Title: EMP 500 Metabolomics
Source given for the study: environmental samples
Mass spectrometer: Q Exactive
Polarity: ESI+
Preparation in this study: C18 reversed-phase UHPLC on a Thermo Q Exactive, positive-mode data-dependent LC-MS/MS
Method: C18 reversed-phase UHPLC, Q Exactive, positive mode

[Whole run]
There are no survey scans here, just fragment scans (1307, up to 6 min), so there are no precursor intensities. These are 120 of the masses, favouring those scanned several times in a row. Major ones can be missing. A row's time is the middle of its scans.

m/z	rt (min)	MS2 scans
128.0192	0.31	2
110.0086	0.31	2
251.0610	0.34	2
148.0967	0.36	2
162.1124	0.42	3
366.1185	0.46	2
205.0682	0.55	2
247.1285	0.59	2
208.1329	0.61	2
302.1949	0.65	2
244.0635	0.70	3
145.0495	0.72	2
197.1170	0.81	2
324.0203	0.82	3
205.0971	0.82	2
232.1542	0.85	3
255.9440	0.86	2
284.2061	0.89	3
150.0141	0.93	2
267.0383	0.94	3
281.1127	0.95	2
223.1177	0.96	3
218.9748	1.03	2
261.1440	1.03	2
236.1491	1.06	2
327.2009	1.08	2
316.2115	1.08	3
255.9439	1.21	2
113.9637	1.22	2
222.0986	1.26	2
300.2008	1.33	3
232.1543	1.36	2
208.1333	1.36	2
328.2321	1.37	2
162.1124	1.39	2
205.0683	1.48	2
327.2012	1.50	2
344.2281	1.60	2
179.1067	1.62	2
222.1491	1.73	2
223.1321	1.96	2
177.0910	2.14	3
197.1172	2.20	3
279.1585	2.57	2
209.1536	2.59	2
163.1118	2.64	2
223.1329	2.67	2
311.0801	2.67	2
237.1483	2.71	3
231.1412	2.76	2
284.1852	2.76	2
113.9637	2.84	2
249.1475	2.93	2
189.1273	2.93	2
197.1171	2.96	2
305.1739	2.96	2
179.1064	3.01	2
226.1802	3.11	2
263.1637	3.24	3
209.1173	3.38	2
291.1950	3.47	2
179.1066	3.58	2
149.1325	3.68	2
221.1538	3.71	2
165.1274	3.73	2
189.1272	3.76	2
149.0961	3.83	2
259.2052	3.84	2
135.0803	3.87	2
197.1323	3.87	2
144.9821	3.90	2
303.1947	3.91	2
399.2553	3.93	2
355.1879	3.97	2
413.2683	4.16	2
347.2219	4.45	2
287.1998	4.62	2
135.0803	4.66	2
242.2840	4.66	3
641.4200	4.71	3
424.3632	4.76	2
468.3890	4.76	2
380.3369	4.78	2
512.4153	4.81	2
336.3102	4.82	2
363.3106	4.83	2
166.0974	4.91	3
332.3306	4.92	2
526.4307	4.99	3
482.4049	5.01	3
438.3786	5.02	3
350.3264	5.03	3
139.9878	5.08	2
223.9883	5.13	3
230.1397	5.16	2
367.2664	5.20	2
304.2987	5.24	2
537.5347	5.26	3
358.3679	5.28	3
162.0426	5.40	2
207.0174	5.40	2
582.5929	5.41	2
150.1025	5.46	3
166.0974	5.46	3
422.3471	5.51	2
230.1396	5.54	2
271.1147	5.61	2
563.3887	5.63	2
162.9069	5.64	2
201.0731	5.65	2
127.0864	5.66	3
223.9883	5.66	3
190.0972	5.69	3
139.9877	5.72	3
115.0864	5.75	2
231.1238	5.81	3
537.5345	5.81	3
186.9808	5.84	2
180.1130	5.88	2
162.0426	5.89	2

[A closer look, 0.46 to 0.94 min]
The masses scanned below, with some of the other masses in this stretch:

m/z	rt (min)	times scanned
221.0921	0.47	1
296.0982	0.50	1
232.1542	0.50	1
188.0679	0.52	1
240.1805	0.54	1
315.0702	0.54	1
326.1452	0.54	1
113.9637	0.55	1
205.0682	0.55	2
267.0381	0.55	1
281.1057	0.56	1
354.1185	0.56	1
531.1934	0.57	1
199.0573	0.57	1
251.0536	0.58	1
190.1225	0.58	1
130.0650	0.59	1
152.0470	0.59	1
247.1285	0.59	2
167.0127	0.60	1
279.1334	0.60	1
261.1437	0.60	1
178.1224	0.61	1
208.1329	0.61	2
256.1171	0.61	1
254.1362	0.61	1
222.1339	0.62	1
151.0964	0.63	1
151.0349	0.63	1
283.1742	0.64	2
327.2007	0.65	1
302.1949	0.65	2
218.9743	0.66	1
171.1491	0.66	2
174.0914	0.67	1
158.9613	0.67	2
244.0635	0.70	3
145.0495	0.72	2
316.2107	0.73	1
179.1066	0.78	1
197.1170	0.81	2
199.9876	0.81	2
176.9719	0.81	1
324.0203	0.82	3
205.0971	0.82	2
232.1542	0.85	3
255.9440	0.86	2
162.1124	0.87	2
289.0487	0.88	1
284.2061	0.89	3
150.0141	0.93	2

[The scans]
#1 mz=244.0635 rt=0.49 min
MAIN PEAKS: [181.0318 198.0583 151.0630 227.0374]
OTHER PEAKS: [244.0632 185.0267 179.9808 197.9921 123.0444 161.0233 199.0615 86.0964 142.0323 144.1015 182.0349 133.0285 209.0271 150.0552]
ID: Peaks explained: 227.0374 C10H11O4S+, 198.0583 C9H12NO2S+, 185.0267 C8H9O3S+, 181.0318 C9H9O2S+, 161.0233 C9H5O3+, 123.0444 C7H7O2+. Likely formula C10H13NO4S ([M+H]+, ion C10H14NO4S+). Likely class: Carboxylic acids and derivatives.

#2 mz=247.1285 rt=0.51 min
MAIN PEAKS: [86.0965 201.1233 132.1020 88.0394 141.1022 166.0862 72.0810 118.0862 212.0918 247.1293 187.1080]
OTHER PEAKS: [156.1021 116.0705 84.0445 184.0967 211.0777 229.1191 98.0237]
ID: The precursor loses CH2O2 (formic acid (or H2O + CO)) to 201.1233. Diagnostic: 86.0965 leucine/isoleucine immonium. Level 3: C10H18N2O5 | [M+H]+ | aspartylleucine or isomer | CC(C)CC(NC(=O)C(N)CC(=O)O)C(=O)O. (Carboxylic acids and derivatives)

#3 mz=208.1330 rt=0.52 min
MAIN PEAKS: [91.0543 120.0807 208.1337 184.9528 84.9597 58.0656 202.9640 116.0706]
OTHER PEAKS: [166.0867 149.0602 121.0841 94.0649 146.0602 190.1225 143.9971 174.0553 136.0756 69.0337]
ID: Fragments: 166.0867 C9H12NO2+, 149.0602 C9H9O2+, 120.0807 C8H10N+, 116.0706 C5H10NO2+, 91.0543 C7H7+, 58.0656 C3H8N+. Ion formula C12H18NO2+; adduct and structure open.

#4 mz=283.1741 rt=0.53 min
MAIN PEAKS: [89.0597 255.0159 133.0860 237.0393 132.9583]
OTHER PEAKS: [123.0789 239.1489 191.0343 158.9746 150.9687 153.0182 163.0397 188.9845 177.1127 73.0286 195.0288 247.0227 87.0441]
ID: Ion formula C12H27O7+; adduct and structure open. This scan alone may not settle the call.

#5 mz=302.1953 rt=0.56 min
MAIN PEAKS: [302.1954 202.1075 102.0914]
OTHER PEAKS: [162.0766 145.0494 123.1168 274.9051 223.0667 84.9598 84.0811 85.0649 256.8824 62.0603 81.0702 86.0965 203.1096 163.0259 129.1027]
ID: Likely formula C15H27NO5 ([M+H]+, ion C15H28NO5+). This scan alone may not settle the call.

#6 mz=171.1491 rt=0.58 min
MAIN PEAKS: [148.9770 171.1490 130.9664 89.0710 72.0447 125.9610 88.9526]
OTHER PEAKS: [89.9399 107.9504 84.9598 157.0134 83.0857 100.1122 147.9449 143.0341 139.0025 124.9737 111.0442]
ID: Fragment formulas: 89.0710 C3H9N2O+, 83.0857 C6H11+, 72.0447 C3H6NO+. Tentative composition C9H19N2O+. Some main peaks are unassigned, so the spectrum may be mixed.

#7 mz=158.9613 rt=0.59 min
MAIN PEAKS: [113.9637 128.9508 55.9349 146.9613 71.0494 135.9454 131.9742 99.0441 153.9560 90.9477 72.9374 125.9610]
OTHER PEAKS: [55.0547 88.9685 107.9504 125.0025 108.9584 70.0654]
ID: Reads as salt cluster ion.

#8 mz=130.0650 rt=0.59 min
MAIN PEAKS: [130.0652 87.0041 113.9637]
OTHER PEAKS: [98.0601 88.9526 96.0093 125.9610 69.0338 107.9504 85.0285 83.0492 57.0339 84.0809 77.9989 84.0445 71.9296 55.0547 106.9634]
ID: Tentative composition C9H8N+. May be an in-source fragment. Some main peaks are unassigned, so the spectrum may be mixed.

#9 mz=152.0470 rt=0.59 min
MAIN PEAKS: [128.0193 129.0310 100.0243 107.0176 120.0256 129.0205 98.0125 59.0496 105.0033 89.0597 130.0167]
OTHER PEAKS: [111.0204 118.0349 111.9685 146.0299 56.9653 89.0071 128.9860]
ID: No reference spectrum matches. No formula scored well. Small ions: 89.0597 C4H9O2+, 59.0496 C3H7O+. Often a marker: 89.0597 (polyethylene glycol unit); isomers are possible.

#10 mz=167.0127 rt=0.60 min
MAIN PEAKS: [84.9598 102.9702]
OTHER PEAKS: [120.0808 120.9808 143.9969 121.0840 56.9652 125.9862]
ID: Probably not a sample metabolite as such: calcium adduct ion, CaC5H7N2O2+.

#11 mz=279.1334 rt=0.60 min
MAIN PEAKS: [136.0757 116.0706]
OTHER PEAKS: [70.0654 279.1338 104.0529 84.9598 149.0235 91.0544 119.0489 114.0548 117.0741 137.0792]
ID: Diagnostic: 136.0757 tyrosine immonium, 70.0654 pyrrolinium (proline/pyrrolidine immonium). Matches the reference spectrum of tyrosyl-proline. Formula C14H18N2O4, ion [M+H]+, structure NC(Cc1ccc(O)cc1)C(=O)N1CCCC1C(=O)O. (Organic acids and derivatives / Carboxylic acids and derivatives)

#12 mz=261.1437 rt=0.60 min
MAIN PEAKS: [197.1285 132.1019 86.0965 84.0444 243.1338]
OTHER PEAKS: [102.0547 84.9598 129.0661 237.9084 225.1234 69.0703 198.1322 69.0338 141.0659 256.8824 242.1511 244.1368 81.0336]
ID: Assigned ions: 197.1285 C10H17N2O2+, 132.1019 C6H14NO2+, 86.0965 C5H12N+, 84.0444 C4H6NO+. Likely formula C11H20N2O5 ([M+H]+, ion C11H21N2O5+). Likely class: Carboxylic acids and derivatives.
Chance of each structure for C11H20N2O5 [M+H]+: glutamylisoleucine, CCC(C)C(NC(=O)C(N)CCC(=O)O)C(=O)O: 43% | Glu-Leu, CC(C)CC(NC(=O)C(N)CCC(=O)O)C(=O)O: 3% | gamma-Glu-Ile, CCC(C)C(NC(=O)CCC(N)C(=O)O)C(=O)O: 3% | something else: 51%

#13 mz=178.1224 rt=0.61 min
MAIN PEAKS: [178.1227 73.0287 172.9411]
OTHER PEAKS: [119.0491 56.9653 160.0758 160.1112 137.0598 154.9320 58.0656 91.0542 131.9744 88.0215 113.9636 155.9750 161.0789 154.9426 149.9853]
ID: Fragments: 160.1112 C11H14N+, 119.0491 C8H7O+, 91.0542 C7H7+, 58.0656 C3H8N+. Tentative composition C11H16NO+.

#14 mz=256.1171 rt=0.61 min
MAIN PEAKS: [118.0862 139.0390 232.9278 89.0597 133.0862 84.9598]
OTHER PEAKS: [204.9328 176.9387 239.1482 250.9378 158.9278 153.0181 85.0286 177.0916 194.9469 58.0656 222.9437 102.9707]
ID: Fragments: 139.0390 C7H7O3+, 118.0862 C5H12NO2+, 89.0597 C4H9O2+. Tentative composition C12H18NO5+.

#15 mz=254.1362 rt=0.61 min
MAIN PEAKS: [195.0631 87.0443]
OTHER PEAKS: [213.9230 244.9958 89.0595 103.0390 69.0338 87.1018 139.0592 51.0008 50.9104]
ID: Assigned product ions: 195.0631 C8H12NaO4+, 103.0390 C4H7O3+, 89.0595 C4H9O2+, 87.0443 C4H7O2+, 69.0338 C4H5O+. Tentative composition C11H21NNaO4+.

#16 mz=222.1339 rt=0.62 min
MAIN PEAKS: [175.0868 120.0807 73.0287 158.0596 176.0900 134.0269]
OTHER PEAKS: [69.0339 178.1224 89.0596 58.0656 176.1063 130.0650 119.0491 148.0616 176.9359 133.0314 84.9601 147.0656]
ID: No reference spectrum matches. No formula scored well. Small ions: 89.0596 C4H9O2+, 73.0287 C3H5O2+, 58.0656 C3H8N+.

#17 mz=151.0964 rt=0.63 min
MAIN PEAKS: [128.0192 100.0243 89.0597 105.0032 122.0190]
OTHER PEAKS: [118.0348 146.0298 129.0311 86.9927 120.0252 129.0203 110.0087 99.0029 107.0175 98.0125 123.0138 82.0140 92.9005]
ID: Ion formula C6H15O4+; adduct and structure open. This scan alone may not settle the call. Some main peaks are unassigned, so the spectrum may be mixed.

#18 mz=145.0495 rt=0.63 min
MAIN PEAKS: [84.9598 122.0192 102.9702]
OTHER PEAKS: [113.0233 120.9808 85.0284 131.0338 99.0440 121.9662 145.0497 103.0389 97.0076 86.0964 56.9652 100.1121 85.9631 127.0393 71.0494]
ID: Tentative composition C6H9O4+. Some main peaks are unassigned, so the spectrum may be mixed.

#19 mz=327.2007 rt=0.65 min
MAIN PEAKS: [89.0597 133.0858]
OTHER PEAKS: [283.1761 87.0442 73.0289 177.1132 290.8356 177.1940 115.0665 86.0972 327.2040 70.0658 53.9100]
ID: Fragments: 283.1761 C12H27O7+, 133.0858 C6H13O3+, 89.0597 C4H9O2+, 87.0442 C4H7O2+, 73.0289 C3H5O2+. C14H30O8, seen as [M+H]+; assigned to heptaethylene glycol, OCCOCCOCCOCCOCCOCCOCCO. Likely class: Organooxygen compounds.
Chance of each structure for C14H30O8 [M+H]+: heptaethylene glycol, OCCOCCOCCOCCOCCOCCOCCO: 99% | something else: 1%

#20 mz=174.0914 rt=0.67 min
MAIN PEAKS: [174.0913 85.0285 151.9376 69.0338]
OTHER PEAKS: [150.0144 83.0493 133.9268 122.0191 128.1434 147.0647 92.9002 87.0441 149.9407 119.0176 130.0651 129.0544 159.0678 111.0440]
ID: Peaks explained: 130.0651 C9H8N+, 83.0493 C5H7O+, 69.0338 C4H5O+. Tentative composition C11H12NO+. Some main peaks are unassigned, so the spectrum may be mixed.

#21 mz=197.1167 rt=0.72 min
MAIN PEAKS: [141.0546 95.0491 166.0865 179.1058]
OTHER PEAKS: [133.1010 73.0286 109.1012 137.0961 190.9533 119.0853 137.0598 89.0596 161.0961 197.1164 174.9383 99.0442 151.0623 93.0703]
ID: Peaks explained: 179.1058 C11H15O2+, 141.0546 C7H9O3+, 133.1010 C10H13+, 95.0491 C6H7O+. Likely formula C11H16O3 ([M+H]+, ion C11H17O3+).
Chance of each structure for C11H16O3 [M+H]+: Loliolide, CC1(C)CC(O)CC2(C)OC(=O)C=C12: 12% | something else: 88%

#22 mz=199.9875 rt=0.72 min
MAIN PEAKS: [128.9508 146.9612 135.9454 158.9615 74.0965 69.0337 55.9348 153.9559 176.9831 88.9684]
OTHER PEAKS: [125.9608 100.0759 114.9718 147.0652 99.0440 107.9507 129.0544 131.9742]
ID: Reads as inorganic or metal-containing ion.

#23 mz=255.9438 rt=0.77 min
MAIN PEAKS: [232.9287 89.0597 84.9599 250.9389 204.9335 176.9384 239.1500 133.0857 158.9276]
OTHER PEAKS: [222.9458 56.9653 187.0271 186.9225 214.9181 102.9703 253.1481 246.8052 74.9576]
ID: Reads as inorganic or metal-containing ion.

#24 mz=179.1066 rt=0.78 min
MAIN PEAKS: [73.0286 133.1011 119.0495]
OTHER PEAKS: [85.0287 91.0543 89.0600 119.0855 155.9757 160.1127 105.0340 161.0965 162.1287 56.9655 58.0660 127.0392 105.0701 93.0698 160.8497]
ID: Comes out with scan 21, and together they fit one molecule, C11H16O3, as [M+H]+ there and [M+H-H2O]+ here. So this ion is probably C11H15O2+.

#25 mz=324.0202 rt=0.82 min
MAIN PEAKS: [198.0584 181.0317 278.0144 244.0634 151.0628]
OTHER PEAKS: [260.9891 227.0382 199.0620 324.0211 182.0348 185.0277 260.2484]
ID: Assigned product ions: 278.0144 C9H12NO5S2+, 244.0634 C10H14NO4S+, 198.0584 C9H12NO2S+, 181.0317 C9H9O2S+. Likely formula C10H13NO7S2 ([M+H]+, ion C10H14NO7S2+).

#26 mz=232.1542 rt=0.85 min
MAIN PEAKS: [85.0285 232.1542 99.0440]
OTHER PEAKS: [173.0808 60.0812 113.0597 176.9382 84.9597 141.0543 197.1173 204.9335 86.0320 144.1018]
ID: Peaks explained: 173.0808 C8H13O4+, 99.0440 C5H7O2+, 85.0285 C4H5O2+, 60.0812 C3H10N+. Level 3: CAR 4:0 | C11H21NO4 | [M+H]+.

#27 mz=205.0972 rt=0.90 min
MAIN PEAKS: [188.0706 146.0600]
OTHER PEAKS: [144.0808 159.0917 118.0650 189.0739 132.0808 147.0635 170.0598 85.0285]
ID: [M+H]+, C11H12N2O2, NC(Cc1c[nH]c2ccccc12)C(=O)O, Tryptophan [level 2] Could also be O=C(O)CNCc1c[nH]c2ccccc12. Class: Organoheterocyclic compounds > Indoles and derivatives.

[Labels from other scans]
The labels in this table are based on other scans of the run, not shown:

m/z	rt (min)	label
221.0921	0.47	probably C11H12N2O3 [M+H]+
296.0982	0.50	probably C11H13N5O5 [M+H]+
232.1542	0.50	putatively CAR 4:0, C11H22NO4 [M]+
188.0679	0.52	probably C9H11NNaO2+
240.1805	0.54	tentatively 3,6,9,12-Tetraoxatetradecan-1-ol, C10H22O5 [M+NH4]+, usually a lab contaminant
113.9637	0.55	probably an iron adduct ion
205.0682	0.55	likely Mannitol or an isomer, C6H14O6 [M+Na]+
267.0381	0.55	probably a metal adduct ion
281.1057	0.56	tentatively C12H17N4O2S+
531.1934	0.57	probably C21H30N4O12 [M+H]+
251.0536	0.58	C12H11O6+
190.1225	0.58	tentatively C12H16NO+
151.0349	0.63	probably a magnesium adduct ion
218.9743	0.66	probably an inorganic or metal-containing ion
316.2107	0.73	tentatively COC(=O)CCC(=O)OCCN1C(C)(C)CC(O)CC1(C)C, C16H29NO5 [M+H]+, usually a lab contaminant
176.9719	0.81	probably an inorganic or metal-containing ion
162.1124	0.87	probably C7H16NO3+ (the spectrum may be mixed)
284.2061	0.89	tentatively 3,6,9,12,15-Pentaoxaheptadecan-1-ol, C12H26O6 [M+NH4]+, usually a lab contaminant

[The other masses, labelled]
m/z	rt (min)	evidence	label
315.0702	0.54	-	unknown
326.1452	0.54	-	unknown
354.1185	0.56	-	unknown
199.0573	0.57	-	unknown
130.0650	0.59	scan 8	tentatively C9H8N+ (the spectrum may be mixed)
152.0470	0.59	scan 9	unknown
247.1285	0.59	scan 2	tentatively aspartylleucine or an isomer, C10H18N2O5 [M+H]+
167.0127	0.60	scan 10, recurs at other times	probably a calcium adduct ion (perhaps background, or a peak's tail)
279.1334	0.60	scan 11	putatively tyrosyl-proline, C14H18N2O4 [M+H]+
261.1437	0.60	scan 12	probably C11H20N2O5 [M+H]+
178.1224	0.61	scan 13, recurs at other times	tentatively C11H16NO+ (perhaps background, or a peak's tail)
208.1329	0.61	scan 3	C12H18NO2+
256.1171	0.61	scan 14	tentatively C12H18NO5+
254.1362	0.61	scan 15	tentatively C11H21NNaO4+
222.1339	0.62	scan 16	unknown
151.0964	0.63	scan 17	probably C6H15O4+ (the spectrum may be mixed)
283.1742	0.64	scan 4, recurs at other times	probably C12H27O7+ (perhaps background, or a peak's tail)
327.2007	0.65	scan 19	heptaethylene glycol, C14H30O8 [M+H]+, usually a lab contaminant
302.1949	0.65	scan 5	probably C15H27NO5 [M+H]+
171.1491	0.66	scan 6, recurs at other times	tentatively C9H19N2O+ (the spectrum may be mixed) (perhaps background, or a peak's tail)
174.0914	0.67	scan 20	tentatively C11H12NO+ (the spectrum may be mixed)
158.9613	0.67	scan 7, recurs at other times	probably a salt cluster ion (perhaps background, or a peak's tail)
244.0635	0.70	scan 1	probably C10H13NO4S [M+H]+
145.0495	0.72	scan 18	tentatively C6H9O4+ (the spectrum may be mixed)
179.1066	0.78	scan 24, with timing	probably [M+H-H2O]+ of the molecule that gives 197.1170 (C11H16O3)
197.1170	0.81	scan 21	probably C11H16O3 [M+H]+
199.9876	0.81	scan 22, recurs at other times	probably an inorganic or metal-containing ion (perhaps background, or a peak's tail)
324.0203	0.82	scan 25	probably C10H13NO7S2 [M+H]+
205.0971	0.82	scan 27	putatively Tryptophan or an isomer, C11H12N2O2 [M+H]+
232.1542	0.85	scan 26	CAR 4:0, C11H21NO4 [M+H]+
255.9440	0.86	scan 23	probably an inorganic or metal-containing ion
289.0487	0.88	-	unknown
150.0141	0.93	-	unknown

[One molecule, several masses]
- At 0.81 min, 2 masses probably come from one molecule, C11H16O3: 197.1170 [M+H]+ and 179.1066 [M+H-H2O]+.